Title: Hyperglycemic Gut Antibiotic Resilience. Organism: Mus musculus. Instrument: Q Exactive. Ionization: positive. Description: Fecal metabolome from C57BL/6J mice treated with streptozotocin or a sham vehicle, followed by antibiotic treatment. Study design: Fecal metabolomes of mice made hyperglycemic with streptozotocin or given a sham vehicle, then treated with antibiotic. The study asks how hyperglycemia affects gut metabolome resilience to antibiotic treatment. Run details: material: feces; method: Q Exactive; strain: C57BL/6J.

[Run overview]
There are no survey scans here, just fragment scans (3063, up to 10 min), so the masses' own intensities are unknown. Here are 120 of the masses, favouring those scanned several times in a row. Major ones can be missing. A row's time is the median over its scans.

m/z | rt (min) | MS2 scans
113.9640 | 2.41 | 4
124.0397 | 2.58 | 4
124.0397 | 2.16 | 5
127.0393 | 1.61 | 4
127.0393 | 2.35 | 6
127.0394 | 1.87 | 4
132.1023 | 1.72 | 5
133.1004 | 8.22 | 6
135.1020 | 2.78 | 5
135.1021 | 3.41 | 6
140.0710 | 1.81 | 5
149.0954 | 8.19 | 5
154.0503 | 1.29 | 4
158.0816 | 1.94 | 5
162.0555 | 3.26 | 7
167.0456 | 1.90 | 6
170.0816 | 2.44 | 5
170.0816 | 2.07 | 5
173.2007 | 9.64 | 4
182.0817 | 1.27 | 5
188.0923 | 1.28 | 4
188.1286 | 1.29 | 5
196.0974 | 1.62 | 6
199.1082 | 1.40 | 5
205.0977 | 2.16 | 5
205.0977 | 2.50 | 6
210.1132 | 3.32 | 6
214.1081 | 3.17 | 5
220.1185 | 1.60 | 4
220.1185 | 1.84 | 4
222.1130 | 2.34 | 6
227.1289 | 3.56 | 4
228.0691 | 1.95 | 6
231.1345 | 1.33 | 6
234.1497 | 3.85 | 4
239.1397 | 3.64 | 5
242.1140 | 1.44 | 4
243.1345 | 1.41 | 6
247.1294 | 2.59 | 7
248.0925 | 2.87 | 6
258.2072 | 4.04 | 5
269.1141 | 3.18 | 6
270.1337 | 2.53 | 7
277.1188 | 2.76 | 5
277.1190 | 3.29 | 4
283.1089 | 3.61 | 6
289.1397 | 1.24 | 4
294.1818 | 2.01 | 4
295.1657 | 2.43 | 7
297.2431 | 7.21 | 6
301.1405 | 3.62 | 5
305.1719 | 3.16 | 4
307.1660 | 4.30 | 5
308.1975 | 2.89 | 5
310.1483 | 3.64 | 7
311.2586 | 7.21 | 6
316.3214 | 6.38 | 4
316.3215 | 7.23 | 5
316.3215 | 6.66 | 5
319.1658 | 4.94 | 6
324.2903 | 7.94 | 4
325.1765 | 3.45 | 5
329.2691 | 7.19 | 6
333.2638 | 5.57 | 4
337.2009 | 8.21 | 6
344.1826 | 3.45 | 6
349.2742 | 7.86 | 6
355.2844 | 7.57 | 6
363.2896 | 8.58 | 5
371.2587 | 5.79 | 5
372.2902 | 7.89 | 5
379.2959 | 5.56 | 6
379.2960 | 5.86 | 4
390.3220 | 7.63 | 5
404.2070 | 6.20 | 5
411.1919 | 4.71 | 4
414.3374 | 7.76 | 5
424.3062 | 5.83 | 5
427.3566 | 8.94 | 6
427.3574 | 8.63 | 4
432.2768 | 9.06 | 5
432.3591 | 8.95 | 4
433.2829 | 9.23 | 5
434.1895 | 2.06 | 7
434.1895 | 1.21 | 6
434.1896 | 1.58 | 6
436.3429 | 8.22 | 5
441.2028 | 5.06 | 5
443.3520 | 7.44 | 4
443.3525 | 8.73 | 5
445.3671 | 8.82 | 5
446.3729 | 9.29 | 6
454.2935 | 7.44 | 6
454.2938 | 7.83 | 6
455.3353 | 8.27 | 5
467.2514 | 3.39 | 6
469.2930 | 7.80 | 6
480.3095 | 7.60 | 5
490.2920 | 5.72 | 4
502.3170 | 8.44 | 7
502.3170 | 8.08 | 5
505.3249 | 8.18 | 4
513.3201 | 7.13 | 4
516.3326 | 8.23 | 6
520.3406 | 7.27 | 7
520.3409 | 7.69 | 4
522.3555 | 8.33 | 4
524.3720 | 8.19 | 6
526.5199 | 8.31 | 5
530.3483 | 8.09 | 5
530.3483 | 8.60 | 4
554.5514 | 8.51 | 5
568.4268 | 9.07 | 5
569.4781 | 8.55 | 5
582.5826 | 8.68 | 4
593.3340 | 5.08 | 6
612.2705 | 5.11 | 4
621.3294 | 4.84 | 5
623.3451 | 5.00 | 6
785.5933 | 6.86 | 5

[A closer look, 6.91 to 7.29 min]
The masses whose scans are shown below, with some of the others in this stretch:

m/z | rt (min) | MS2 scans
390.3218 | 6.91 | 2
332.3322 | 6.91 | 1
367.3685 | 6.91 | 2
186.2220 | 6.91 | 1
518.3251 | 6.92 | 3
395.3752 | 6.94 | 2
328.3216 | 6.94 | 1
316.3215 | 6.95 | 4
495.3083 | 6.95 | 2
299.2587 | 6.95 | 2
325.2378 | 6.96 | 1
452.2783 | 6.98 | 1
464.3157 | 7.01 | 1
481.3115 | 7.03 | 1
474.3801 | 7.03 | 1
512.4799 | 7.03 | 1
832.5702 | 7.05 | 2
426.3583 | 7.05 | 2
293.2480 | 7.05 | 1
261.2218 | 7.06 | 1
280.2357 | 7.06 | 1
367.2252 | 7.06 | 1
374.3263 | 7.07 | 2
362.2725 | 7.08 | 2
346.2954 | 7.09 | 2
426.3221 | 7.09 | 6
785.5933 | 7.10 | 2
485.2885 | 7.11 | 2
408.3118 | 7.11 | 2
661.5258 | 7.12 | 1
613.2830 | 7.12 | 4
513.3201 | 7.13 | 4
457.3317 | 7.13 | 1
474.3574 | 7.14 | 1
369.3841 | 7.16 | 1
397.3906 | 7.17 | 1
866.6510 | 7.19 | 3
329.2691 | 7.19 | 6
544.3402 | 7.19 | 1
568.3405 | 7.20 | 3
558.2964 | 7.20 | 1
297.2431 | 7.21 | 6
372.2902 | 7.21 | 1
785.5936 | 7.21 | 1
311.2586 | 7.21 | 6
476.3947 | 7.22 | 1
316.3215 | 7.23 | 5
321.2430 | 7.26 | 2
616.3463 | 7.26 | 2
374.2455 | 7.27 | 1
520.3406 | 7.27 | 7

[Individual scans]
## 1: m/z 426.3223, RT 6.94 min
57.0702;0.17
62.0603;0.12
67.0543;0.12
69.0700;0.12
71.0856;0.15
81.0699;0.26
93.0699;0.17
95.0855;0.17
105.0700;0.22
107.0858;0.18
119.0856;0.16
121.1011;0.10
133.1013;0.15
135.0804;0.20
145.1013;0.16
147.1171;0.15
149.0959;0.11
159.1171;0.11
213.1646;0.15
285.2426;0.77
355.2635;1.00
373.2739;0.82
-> Composition C24H44NO5+; not identified further. Estimated probability 1.00. Likely class: Steroids and steroid derivatives.
Fragment ions: 57.0702: C4H9+; 67.0543: C5H7+; 69.0700: C5H9+; 71.0856: C5H11+; 81.0699: C6H9+; 93.0699: C7H9+; 95.0855: C7H11+; 105.0700: C8H9+; 107.0858: C8H11+; 119.0856: C9H11+; 121.1011: C9H13+; 133.1013: C10H13+; 135.0804: C9H11O+; 145.1013: C11H13+; 147.1171: C11H15+; 149.0959: C10H13O+; 159.1171: C12H15+; 213.1646: C16H21+; 285.2426: C17H33O3+; 355.2635: C24H35O2+; 373.2739: C24H37O3+

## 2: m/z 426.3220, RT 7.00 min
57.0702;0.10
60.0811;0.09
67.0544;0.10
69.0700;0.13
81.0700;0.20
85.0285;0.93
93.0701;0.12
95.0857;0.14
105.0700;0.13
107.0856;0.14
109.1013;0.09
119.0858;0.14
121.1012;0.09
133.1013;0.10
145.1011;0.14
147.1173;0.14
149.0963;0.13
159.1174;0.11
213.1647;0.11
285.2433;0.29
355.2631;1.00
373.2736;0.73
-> acylcarnitine; CAR 17:2;O; C24H43NO5; [M+H]+.
Fragment ions: 57.0702: C4H9+; 60.0811: C3H10N+; 67.0544: C5H7+; 69.0700: C5H9+; 81.0700: C6H9+; 85.0285: C4H5O2+; 93.0701: C7H9+; 95.0857: C7H11+; 105.0700: C8H9+; 107.0856: C8H11+; 109.1013: C8H13+; 119.0858: C9H11+; 121.1012: C9H13+; 133.1013: C10H13+; 145.1011: C11H13+; 147.1173: C11H15+; 149.0963: C10H13O+; 159.1174: C12H15+; 213.1647: C16H21+; 285.2433: C17H33O3+; 355.2631: C24H35O2+; 373.2736: C24H37O3+

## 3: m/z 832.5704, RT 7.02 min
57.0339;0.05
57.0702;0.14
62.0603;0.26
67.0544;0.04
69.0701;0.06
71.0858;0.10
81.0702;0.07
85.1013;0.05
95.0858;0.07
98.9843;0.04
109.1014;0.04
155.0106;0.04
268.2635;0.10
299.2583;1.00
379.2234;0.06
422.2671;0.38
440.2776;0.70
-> By mass alone: 95.0858 C7H11+, 85.1013 C6H13+, 81.0702 C6H9+, 71.0858 C5H11+, 69.0701 C5H9+, 62.0603 C2H8NO+, 57.0702 C4H9+. No formula scored well. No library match.

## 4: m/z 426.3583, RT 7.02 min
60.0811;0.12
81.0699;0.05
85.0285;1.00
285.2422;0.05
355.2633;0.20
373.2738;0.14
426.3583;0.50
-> acylcarnitine; CAR 18:1; C25H47NO4; [M+H]+.
Fragment ions: 60.0811: C3H10N+; 81.0699: C6H9+; 85.0285: C4H5O2+; 285.2422: C17H33O3+; 426.3583: C25H48NO4+ (precursor)

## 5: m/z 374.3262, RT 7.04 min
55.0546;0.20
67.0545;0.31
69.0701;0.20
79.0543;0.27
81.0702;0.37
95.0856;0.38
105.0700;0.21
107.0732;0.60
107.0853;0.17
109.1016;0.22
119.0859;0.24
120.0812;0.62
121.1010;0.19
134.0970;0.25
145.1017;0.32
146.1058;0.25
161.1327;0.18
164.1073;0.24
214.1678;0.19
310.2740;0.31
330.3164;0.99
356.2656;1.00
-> By mass alone: 164.1073 C10H14NO+, 161.1327 C12H17+, 145.1017 C11H13+, 134.0970 C9H12N+, 121.1010 C9H13+, 120.0812 C8H10N+, 119.0859 C9H11+, 109.1016 C8H13+, 107.0853 C8H11+, 105.0700 C8H9+, 95.0856 C7H11+, 81.0702 C6H9+, 79.0543 C6H7+, 69.0701 C5H9+, 67.0545 C5H7+, 55.0546 C4H7+. Often a marker: 120.0812 (phenylalanine immonium); isomers are possible. No formula scored well. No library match.

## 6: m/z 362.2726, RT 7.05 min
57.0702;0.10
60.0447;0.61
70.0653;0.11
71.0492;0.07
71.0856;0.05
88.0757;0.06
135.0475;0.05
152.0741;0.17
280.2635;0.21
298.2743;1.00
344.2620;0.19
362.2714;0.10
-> C19H40NO3S+; most likely C19H39NO3S as [M+H]+. No structure assigned. Estimated probability 0.92.
Structure candidates for C19H39NO3S [M+H]+, most likely first: 19% CCCCCCCCCCCCCC(=O)NC(CO)CCS(C)=O (in silico); 81% not listed
Fragment ions: 57.0702: C4H9+; 60.0447: C2H6NO+; 70.0653: C4H8N+; 71.0492: C4H7O+; 71.0856: C5H11+; 88.0757: C4H10NO+; 135.0475: C5H11O2S+; 152.0741: C5H14NO2S+; 280.2635: C18H34NO+; 298.2743: C18H36NO2+; 344.2620: C19H38NO2S+; 362.2714: C19H40NO3S+ (precursor)

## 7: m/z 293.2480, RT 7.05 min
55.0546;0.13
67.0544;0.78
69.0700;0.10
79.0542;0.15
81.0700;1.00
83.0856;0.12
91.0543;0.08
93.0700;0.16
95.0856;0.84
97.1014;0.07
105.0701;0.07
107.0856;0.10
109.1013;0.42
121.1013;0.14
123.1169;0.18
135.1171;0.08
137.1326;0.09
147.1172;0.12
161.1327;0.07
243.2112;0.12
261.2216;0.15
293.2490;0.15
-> Tentatively the lipid FA 18:3 methyl ester (C19H32O2, [M+H]+). Estimated probability 0.59.
Fragment ions: 55.0546: C4H7+; 67.0544: C5H7+; 69.0700: C5H9+; 79.0542: C6H7+; 81.0700: C6H9+; 83.0856: C6H11+; 91.0543: C7H7+; 93.0700: C7H9+; 95.0856: C7H11+; 97.1014: C7H13+; 105.0701: C8H9+; 107.0856: C8H11+; 109.1013: C8H13+; 121.1013: C9H13+; 123.1169: C9H15+; 135.1171: C10H15+; 137.1326: C10H17+; 147.1172: C11H15+; 161.1327: C12H17+; 243.2112: C18H27+; 261.2216: C18H29O+; 293.2490: C19H33O2+ (precursor)

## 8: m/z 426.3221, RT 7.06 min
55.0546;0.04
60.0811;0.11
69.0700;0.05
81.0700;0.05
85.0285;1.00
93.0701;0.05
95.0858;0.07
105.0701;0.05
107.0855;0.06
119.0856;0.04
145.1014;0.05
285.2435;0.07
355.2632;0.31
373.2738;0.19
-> CAR 17:2;O, C24H43NO5, [M+H]+; acylcarnitine by its class-specific fragments.
Fragment ions: 55.0546: C4H7+; 60.0811: C3H10N+; 69.0700: C5H9+; 81.0700: C6H9+; 85.0285: C4H5O2+; 93.0701: C7H9+; 95.0858: C7H11+; 105.0701: C8H9+; 107.0855: C8H11+; 119.0856: C9H11+; 145.1014: C11H13+; 285.2435: C17H33O3+; 355.2632: C24H35O2+; 373.2738: C24H37O3+

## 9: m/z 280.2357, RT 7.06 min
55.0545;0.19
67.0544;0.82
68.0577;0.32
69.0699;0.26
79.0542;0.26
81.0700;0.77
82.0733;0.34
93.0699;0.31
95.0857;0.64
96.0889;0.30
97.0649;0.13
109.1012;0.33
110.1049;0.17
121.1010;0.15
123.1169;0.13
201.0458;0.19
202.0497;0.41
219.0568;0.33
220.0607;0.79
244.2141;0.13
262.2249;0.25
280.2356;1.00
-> Composition C18H31O2+; not identified further. Estimated probability 0.98. Likely class: Fatty Acyls. What was isolated is the M+1 isotope of that ion.

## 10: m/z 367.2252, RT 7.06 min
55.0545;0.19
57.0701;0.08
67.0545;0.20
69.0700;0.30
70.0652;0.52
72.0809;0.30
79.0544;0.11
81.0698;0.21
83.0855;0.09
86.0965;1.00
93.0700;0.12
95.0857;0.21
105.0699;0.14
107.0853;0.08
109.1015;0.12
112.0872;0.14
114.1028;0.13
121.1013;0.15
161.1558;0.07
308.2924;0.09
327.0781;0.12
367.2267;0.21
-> By mass alone: 121.1013 C9H13+, 109.1015 C8H13+, 107.0853 C8H11+, 105.0699 C8H9+, 95.0857 C7H11+, 93.0700 C7H9+, 86.0965 C5H12N+, 83.0855 C6H11+, 81.0698 C6H9+, 79.0544 C6H7+, 72.0809 C4H10N+, 70.0652 C4H8N+, 69.0700 C5H9+, 67.0545 C5H7+, 57.0701 C4H9+, 55.0545 C4H7+. Often a marker: 86.0965 (leucine or isoleucine immonium), 70.0652 (proline immonium); isomers are possible. No formula scored well. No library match.

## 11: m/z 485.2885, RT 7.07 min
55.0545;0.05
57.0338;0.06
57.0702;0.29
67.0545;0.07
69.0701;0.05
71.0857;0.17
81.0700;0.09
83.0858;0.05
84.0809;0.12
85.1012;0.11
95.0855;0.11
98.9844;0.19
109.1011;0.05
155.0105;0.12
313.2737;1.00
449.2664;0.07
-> By mass alone: 109.1011 C8H13+, 95.0855 C7H11+, 85.1012 C6H13+, 84.0809 C5H10N+, 83.0858 C6H11+, 81.0700 C6H9+, 71.0857 C5H11+, 69.0701 C5H9+, 67.0545 C5H7+, 57.0702 C4H9+, 57.0338 C3H5O+. No formula scored well. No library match.

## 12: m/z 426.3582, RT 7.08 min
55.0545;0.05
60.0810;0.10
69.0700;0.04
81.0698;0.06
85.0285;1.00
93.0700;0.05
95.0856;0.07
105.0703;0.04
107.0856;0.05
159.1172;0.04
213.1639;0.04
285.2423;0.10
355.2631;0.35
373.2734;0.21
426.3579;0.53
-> Fragments are those of a acylcarnitine. Mass fits CAR 18:1, C25H47NO4, as [M+H]+.
Fragment ions: 55.0545: C4H7+; 60.0810: C3H10N+; 69.0700: C5H9+; 81.0698: C6H9+; 85.0285: C4H5O2+; 93.0700: C7H9+; 95.0856: C7H11+; 105.0703: C8H9+; 107.0856: C8H11+; 159.1172: C12H15+; 213.1639: C16H21+; 285.2423: C17H33O3+; 426.3579: C25H48NO4+ (precursor)

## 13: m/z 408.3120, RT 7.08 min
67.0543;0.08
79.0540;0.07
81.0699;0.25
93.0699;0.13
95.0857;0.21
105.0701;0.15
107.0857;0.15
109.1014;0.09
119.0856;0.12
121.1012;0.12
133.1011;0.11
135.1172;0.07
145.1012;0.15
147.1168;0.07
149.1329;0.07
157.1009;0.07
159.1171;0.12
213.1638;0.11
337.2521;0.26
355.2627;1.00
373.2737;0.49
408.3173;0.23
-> Composition C24H42NO4+; not identified further. Estimated probability 1.00. Likely class: Steroids and steroid derivatives.
Structure candidates for C24H38O4 [M+NH4]+, most likely first: 37% Apocholic acid, CC(CCC(=O)O)C1CCC2=C3CCC4CC(O)CCC4(C)C3CC(O)C21C; 7% 7alpha-hydroxy-3-oxo-5beta-cholan-24-oate, CC(CCC(=O)O)C1CCC2C3C(O)CC4CC(=O)CCC4(C)C3CCC12C; 56% not listed
Fragment ions: 67.0543: C5H7+; 79.0540: C6H7+; 81.0699: C6H9+; 93.0699: C7H9+; 95.0857: C7H11+; 105.0701: C8H9+; 107.0857: C8H11+; 109.1014: C8H13+; 119.0856: C9H11+; 121.1012: C9H13+; 133.1011: C10H13+; 135.1172: C10H15+; 145.1012: C11H13+; 147.1168: C11H15+; 149.1329: C11H17+; 157.1009: C12H13+; 159.1171: C12H15+; 213.1638: C16H21+; 337.2521: C24H33O+; 355.2627: C24H35O2+; 373.2737: C24H37O3+

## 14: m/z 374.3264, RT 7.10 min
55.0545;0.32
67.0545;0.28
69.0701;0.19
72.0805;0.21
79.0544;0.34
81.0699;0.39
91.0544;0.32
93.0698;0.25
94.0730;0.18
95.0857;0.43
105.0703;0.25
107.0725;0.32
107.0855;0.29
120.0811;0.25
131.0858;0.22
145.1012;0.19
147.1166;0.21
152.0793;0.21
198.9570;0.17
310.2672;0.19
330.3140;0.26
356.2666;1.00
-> By mass alone: 147.1166 C11H15+, 145.1012 C11H13+, 131.0858 C10H11+, 120.0811 C8H10N+, 107.0855 C8H11+, 105.0703 C8H9+, 95.0857 C7H11+, 93.0698 C7H9+, 91.0544 C7H7+, 81.0699 C6H9+, 79.0544 C6H7+, 72.0805 C4H10N+, 69.0701 C5H9+, 67.0545 C5H7+, 55.0545 C4H7+. Often a marker: 120.0811 (phenylalanine immonium), 91.0544 (benzyl or tropylium); isomers are possible. No formula scored well. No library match.

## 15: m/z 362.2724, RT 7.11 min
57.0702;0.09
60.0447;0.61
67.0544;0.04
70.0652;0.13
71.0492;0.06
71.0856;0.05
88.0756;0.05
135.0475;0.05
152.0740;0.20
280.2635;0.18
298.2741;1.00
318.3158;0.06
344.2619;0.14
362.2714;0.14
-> C19H40NO3S+; most likely C19H39NO3S as [M+H]+. No structure assigned. Estimated probability 0.92.
Structure candidates for C19H39NO3S [M+H]+, most likely first: 19% CCCCCCCCCCCCCC(=O)NC(CO)CCS(C)=O (in silico); 81% not listed
Fragment ions: 57.0702: C4H9+; 60.0447: C2H6NO+; 67.0544: C5H7+; 70.0652: C4H8N+; 71.0492: C4H7O+; 71.0856: C5H11+; 88.0756: C4H10NO+; 135.0475: C5H11O2S+; 152.0740: C5H14NO2S+; 280.2635: C18H34NO+; 298.2741: C18H36NO2+; 344.2619: C19H38NO2S+; 362.2714: C19H40NO3S+ (precursor)

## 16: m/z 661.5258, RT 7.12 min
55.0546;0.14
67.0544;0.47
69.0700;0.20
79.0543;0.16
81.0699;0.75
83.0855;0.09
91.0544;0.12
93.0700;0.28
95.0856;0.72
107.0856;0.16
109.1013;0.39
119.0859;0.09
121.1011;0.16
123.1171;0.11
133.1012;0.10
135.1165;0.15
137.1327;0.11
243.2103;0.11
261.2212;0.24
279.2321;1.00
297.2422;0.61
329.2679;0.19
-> Ranked ion formulas (unconfirmed): C37H73O9+ 0.83. If right, neutral C37H72O9, [M+H]+. If C37H73O9+: assigned product ions: 329.2679 C19H37O4+, 297.2422 C18H33O3+, 279.2321 C18H31O2+, 261.2212 C18H29O+, 243.2103 C18H27+, 137.1327 C10H17+, 135.1165 C10H15+, 133.1012 C10H13+, 123.1171 C9H15+, 121.1011 C9H13+, 119.0859 C9H11+, 109.1013 C8H13+, 107.0856 C8H11+, 95.0856 C7H11+, 93.0700 C7H9+, 91.0544 C7H7+, 83.0855 C6H11+, 81.0699 C6H9+, 79.0543 C6H7+, 69.0700 C5H9+, 67.0544 C5H7+, 55.0546 C4H7+. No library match.

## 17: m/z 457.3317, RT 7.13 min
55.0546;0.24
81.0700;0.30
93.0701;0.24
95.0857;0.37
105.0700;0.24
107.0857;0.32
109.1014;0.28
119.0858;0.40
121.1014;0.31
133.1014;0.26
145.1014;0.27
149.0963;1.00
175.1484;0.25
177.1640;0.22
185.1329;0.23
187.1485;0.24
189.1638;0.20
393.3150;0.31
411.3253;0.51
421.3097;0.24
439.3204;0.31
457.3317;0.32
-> Neutral losses: H2O to 439.3204, 2 H2O to 421.3097, CH2O2 to 411.3253, CH2O2 + H2O to 393.3150. By mass alone: 149.0963 C10H13O+, 145.1014 C11H13+, 133.1014 C10H13+, 121.1014 C9H13+, 119.0858 C9H11+, 109.1014 C8H13+, 107.0857 C8H11+, 105.0700 C8H9+, 95.0857 C7H11+, 93.0701 C7H9+, 81.0700 C6H9+, 55.0546 C4H7+. No formula scored well. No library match.

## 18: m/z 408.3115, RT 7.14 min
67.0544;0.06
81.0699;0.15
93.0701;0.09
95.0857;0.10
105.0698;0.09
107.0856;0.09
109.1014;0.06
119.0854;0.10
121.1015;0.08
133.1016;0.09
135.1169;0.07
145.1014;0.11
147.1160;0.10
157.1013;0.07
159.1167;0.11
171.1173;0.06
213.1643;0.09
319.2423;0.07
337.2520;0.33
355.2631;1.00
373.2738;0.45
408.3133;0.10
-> Tentatively 7alpha-hydroxy-3-oxo-5beta-cholan-24-oate, CC(CCC(=O)O)C1CCC2C3C(O)CC4CC(=O)CCC4(C)C3CCC12C or a related isomer (C24H38O4, [M+NH4]+). Estimated probability 0.67. Likely class: Steroids and steroid derivatives.
Fragment ions: 67.0544: C5H7+; 81.0699: C6H9+; 93.0701: C7H9+; 95.0857: C7H11+; 105.0698: C8H9+; 107.0856: C8H11+; 109.1014: C8H13+; 119.0854: C9H11+; 121.1015: C9H13+; 133.1016: C10H13+; 135.1169: C10H15+; 145.1014: C11H13+; 147.1160: C11H15+; 157.1013: C12H13+; 159.1167: C12H15+; 171.1173: C13H15+; 213.1643: C16H21+; 319.2423: C24H31+; 337.2520: C24H33O+; 355.2631: C24H35O2+; 373.2738: C24H37O3+; 408.3133: C24H42NO4+ (precursor)

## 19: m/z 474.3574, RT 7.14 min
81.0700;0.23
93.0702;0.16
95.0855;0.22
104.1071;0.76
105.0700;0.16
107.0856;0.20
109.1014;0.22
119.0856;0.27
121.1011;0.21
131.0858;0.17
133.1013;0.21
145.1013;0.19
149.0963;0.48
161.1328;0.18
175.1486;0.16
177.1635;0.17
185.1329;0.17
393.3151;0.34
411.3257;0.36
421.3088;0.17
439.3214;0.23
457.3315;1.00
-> Composition C29H48NO4+; not identified further. Estimated probability 1.00.
Fragment ions: 81.0700: C6H9+; 93.0702: C7H9+; 95.0855: C7H11+; 105.0700: C8H9+; 107.0856: C8H11+; 109.1014: C8H13+; 119.0856: C9H11+; 121.1011: C9H13+; 131.0858: C10H11+; 133.1013: C10H13+; 145.1013: C11H13+; 149.0963: C10H13O+; 161.1328: C12H17+; 175.1486: C13H19+; 177.1635: C13H21+; 185.1329: C14H17+; 393.3151: C28H41O+; 411.3257: C28H43O2+; 421.3088: C29H41O2+; 439.3214: C29H43O3+; 457.3315: C29H45O4+

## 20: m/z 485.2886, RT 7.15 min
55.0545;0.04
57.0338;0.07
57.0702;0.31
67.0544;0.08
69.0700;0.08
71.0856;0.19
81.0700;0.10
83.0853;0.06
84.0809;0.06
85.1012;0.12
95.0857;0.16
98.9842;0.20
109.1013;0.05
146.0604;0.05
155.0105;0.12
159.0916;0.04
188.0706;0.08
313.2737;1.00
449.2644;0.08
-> Tentatively the lipid LPG 16:0 (C22H45O9P, [M+H]+). Estimated probability 0.66.
Fragment ions: 55.0545: C4H7+; 57.0338: C3H5O+; 57.0702: C4H9+; 67.0544: C5H7+; 69.0700: C5H9+; 71.0856: C5H11+; 81.0700: C6H9+; 83.0853: C6H11+; 85.1012: C6H13+; 95.0857: C7H11+; 98.9842: H4O4P+; 109.1013: C8H13+; 155.0105: C3H8O5P+; 313.2737: C19H37O3+; 449.2644: C22H42O7P+

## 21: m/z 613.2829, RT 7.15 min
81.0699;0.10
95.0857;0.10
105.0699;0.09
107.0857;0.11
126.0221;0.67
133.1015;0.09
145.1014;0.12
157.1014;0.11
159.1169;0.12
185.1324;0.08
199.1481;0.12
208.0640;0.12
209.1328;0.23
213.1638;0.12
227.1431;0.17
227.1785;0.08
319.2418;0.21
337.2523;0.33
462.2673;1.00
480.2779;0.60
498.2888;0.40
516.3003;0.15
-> Tentatively 3-Sulfocholyltaurine, CC(CCC(=O)NCCS(=O)(=O)O)C1CCC2C3C(O)CC4CC(OS(=O)(=O)O)CCC4(C)C3CC(O)C12C or a related isomer (C26H45NO10S2, [M+NH4]+). Estimated probability 0.52. Likely class: Steroids and steroid derivatives.
Structure candidates for C26H45NO10S2 [M+NH4]+, most likely first: 26% 3-Sulfocholyltaurine, CC(CCC(=O)NCCS(=O)(=O)O)C1CCC2C3C(O)CC4CC(OS(=O)(=O)O)CCC4(C)C3CC(O)C12C; 16% CC(CCC(=O)NCCS(=O)(=O)O)C1CCC2C3C(OS(=O)(=O)O)CC4CC(O)CCC4(C)C3CC(O)C12C; 58% not listed
Fragment ions: 81.0699: C6H9+; 95.0857: C7H11+; 105.0699: C8H9+; 107.0857: C8H11+; 126.0221: C2H8NO3S+; 133.1015: C10H13+; 145.1014: C11H13+; 157.1014: C12H13+; 159.1169: C12H15+; 185.1324: C14H17+; 199.1481: C15H19+; 208.0640: C7H14NO4S+; 213.1638: C16H21+; 227.1431: C16H19O+; 227.1785: C17H23+; 516.3003: C26H46NO7S+

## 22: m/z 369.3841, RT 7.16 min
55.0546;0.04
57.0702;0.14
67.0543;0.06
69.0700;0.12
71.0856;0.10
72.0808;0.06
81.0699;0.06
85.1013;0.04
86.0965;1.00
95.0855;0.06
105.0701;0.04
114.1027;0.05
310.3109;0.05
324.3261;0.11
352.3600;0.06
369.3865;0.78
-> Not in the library, but it fragments like putrescine-C18:0 (CCCCCCCCCCCCCCCCCC(=O)NCCCCN) offset by +14.0157 = +CH2. (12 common, 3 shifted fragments) Likely C23H48N2O, observed as [M+H]+. Probably one more CH2 (methylated form or homolog); the site is not known. The link is tentative.
Fragment ions: 55.0546: C4H7+; 57.0702: C4H9+; 67.0543: C5H7+; 69.0700: C5H9+; 71.0856: C5H11+; 72.0808: C4H10N+; 81.0699: C6H9+; 85.1013: C6H13+; 86.0965: C5H12N+; 95.0855: C7H11+; 369.3865: C23H49N2O+ (precursor)

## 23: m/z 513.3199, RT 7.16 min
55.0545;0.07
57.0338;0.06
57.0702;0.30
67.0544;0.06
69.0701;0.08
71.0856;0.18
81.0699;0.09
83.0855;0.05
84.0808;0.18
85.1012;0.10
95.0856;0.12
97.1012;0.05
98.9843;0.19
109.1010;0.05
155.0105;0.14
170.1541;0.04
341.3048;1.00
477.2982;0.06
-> By mass alone: 109.1010 C8H13+, 97.1012 C7H13+, 95.0856 C7H11+, 85.1012 C6H13+, 84.0808 C5H10N+, 81.0699 C6H9+, 71.0856 C5H11+, 69.0701 C5H9+, 67.0544 C5H7+, 57.0702 C4H9+, 57.0338 C3H5O+, 55.0545 C4H7+. Often a marker: 84.0808 (lysine or pipecolate immonium); isomers are possible. No formula scored well. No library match.

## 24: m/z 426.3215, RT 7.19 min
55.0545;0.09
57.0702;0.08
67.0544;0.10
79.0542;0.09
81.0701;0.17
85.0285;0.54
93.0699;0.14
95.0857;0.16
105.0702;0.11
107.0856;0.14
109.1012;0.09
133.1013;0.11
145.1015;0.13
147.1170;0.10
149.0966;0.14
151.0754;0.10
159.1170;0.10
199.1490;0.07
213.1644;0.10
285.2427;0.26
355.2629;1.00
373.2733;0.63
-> [M+H]+ of CAR 17:2;O, C24H43NO5 (rule-based lipid annotation).
Fragment ions: 55.0545: C4H7+; 57.0702: C4H9+; 67.0544: C5H7+; 79.0542: C6H7+; 81.0701: C6H9+; 85.0285: C4H5O2+; 93.0699: C7H9+; 95.0857: C7H11+; 105.0702: C8H9+; 107.0856: C8H11+; 109.1012: C8H13+; 133.1013: C10H13+; 145.1015: C11H13+; 147.1170: C11H15+; 149.0966: C10H13O+; 151.0754: C9H11O2+; 159.1170: C12H15+; 199.1490: C15H19+; 213.1644: C16H21+; 285.2427: C17H33O3+; 355.2629: C24H35O2+; 373.2733: C24H37O3+

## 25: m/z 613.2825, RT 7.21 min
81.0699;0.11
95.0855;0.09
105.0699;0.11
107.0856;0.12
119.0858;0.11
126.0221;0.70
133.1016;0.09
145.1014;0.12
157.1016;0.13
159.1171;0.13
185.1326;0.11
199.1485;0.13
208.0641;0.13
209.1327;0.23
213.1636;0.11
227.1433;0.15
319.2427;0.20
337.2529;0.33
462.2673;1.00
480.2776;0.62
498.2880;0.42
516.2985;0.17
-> Tentatively 3-Sulfocholyltaurine, CC(CCC(=O)NCCS(=O)(=O)O)C1CCC2C3C(O)CC4CC(OS(=O)(=O)O)CCC4(C)C3CC(O)C12C or a related isomer (C26H45NO10S2, [M+NH4]+). Estimated probability 0.52. Likely class: Steroids and steroid derivatives.
Structure candidates for C26H45NO10S2 [M+NH4]+, most likely first: 26% 3-Sulfocholyltaurine, CC(CCC(=O)NCCS(=O)(=O)O)C1CCC2C3C(O)CC4CC(OS(=O)(=O)O)CCC4(C)C3CC(O)C12C; 16% CC(CCC(=O)NCCS(=O)(=O)O)C1CCC2C3C(OS(=O)(=O)O)CC4CC(O)CCC4(C)C3CC(O)C12C; 58% not listed
Fragment ions: 81.0699: C6H9+; 95.0855: C7H11+; 105.0699: C8H9+; 107.0856: C8H11+; 119.0858: C9H11+; 126.0221: C2H8NO3S+; 133.1016: C10H13+; 145.1014: C11H13+; 157.1016: C12H13+; 159.1171: C12H15+; 185.1326: C14H17+; 199.1485: C15H19+; 208.0641: C7H14NO4S+; 213.1636: C16H21+; 227.1433: C16H19O+; 516.2985: C26H46NO7S+

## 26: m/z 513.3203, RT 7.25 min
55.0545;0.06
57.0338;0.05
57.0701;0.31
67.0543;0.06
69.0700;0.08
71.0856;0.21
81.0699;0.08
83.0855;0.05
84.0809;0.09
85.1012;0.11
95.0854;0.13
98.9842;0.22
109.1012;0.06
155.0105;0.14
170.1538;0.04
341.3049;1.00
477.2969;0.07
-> Tentatively the lipid LPG 18:0 (C24H49O9P, [M+H]+). Estimated probability 0.70.
Fragment ions: 55.0545: C4H7+; 57.0338: C3H5O+; 57.0701: C4H9+; 67.0543: C5H7+; 69.0700: C5H9+; 71.0856: C5H11+; 81.0699: C6H9+; 83.0855: C6H11+; 85.1012: C6H13+; 95.0854: C7H11+; 98.9842: H4O4P+; 109.1012: C8H13+; 155.0105: C3H8O5P+; 341.3049: C21H41O3+; 477.2969: C24H46O7P+

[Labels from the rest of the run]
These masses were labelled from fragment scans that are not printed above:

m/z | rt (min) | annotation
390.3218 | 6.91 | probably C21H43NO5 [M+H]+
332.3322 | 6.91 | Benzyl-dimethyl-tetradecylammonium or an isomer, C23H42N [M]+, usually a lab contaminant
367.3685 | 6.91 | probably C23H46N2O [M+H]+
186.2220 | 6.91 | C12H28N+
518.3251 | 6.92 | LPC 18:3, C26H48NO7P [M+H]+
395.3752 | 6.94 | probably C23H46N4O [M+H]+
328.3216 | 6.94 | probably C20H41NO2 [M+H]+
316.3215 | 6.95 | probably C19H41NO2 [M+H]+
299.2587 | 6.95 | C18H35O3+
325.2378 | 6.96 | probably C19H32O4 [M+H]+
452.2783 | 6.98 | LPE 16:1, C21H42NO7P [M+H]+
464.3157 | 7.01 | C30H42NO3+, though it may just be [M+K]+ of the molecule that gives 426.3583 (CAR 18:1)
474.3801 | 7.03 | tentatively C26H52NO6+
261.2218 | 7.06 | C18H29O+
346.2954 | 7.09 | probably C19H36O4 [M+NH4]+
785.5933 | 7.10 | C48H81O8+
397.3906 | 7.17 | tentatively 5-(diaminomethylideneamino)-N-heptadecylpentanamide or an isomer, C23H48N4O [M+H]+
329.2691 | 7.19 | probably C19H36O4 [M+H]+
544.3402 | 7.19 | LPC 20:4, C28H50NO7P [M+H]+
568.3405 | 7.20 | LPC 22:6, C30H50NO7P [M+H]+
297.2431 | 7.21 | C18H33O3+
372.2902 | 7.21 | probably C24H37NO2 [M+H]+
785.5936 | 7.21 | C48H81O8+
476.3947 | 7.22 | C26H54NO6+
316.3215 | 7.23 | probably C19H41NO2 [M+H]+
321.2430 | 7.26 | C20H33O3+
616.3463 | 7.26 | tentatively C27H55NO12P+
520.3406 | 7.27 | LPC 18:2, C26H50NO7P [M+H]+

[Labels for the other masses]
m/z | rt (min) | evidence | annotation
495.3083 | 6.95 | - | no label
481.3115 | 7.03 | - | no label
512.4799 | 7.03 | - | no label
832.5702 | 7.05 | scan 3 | no label
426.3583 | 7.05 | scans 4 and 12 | CAR 18:1, C25H47NO4 [M+H]+
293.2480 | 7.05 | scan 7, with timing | tentatively FA 18:3 methyl ester, C19H32O2 [M+H]+, though it may just be [M+H-2H2O]+ of the molecule that gives 346.2954 (C19H36O4)
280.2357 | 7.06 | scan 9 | perhaps an isotope peak of C18H31O2+
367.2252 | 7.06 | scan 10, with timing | probably [M+K]+ of the molecule that gives 346.2954 (C19H36O4)
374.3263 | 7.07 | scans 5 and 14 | no label
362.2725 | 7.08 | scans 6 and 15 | probably C19H39NO3S [M+H]+
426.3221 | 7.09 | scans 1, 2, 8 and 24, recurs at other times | CAR 17:2;O, C24H43NO5 [M+H]+ (perhaps background, or a peak's tail)
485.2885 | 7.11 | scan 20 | tentatively LPG 16:0, C22H45O9P [M+H]+
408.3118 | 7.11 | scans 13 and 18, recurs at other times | tentatively 7alpha-hydroxy-3-oxo-5beta-cholan-24-oate or an isomer, C24H38O4 [M+NH4]+ (perhaps background, or a peak's tail)
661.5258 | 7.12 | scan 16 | no label
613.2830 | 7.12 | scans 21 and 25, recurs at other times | tentatively 3-Sulfocholyltaurine or an isomer, C26H45NO10S2 [M+NH4]+ (perhaps background, or a peak's tail)
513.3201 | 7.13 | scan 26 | tentatively LPG 18:0, C24H49O9P [M+H]+
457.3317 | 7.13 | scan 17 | no label
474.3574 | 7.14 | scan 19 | C29H48NO4+
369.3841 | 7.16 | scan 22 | probably C23H48N2O [M+H]+
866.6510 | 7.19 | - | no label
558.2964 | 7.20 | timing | probably [M+K]+ of the molecule that gives 520.3406 (LPC 18:2)
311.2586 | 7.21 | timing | probably [M+H-H2O]+ of the molecule that gives 329.2691 (C19H36O4)
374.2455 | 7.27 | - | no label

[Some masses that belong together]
- At 7.09 min, 2 masses probably come from one molecule, C19H36O4: 346.2954 [M+NH4]+ and 367.2252 [M+K]+.
- At 7.19 min, 2 masses probably come from one molecule, C19H36O4: 329.2691 [M+H]+ and 311.2586 [M+H-H2O]+.
- At 7.27 min, 2 masses probably come from one molecule, LPC 18:2 (C26H50NO7P): 520.3406 [M+H]+ and 558.2964 [M+K]+.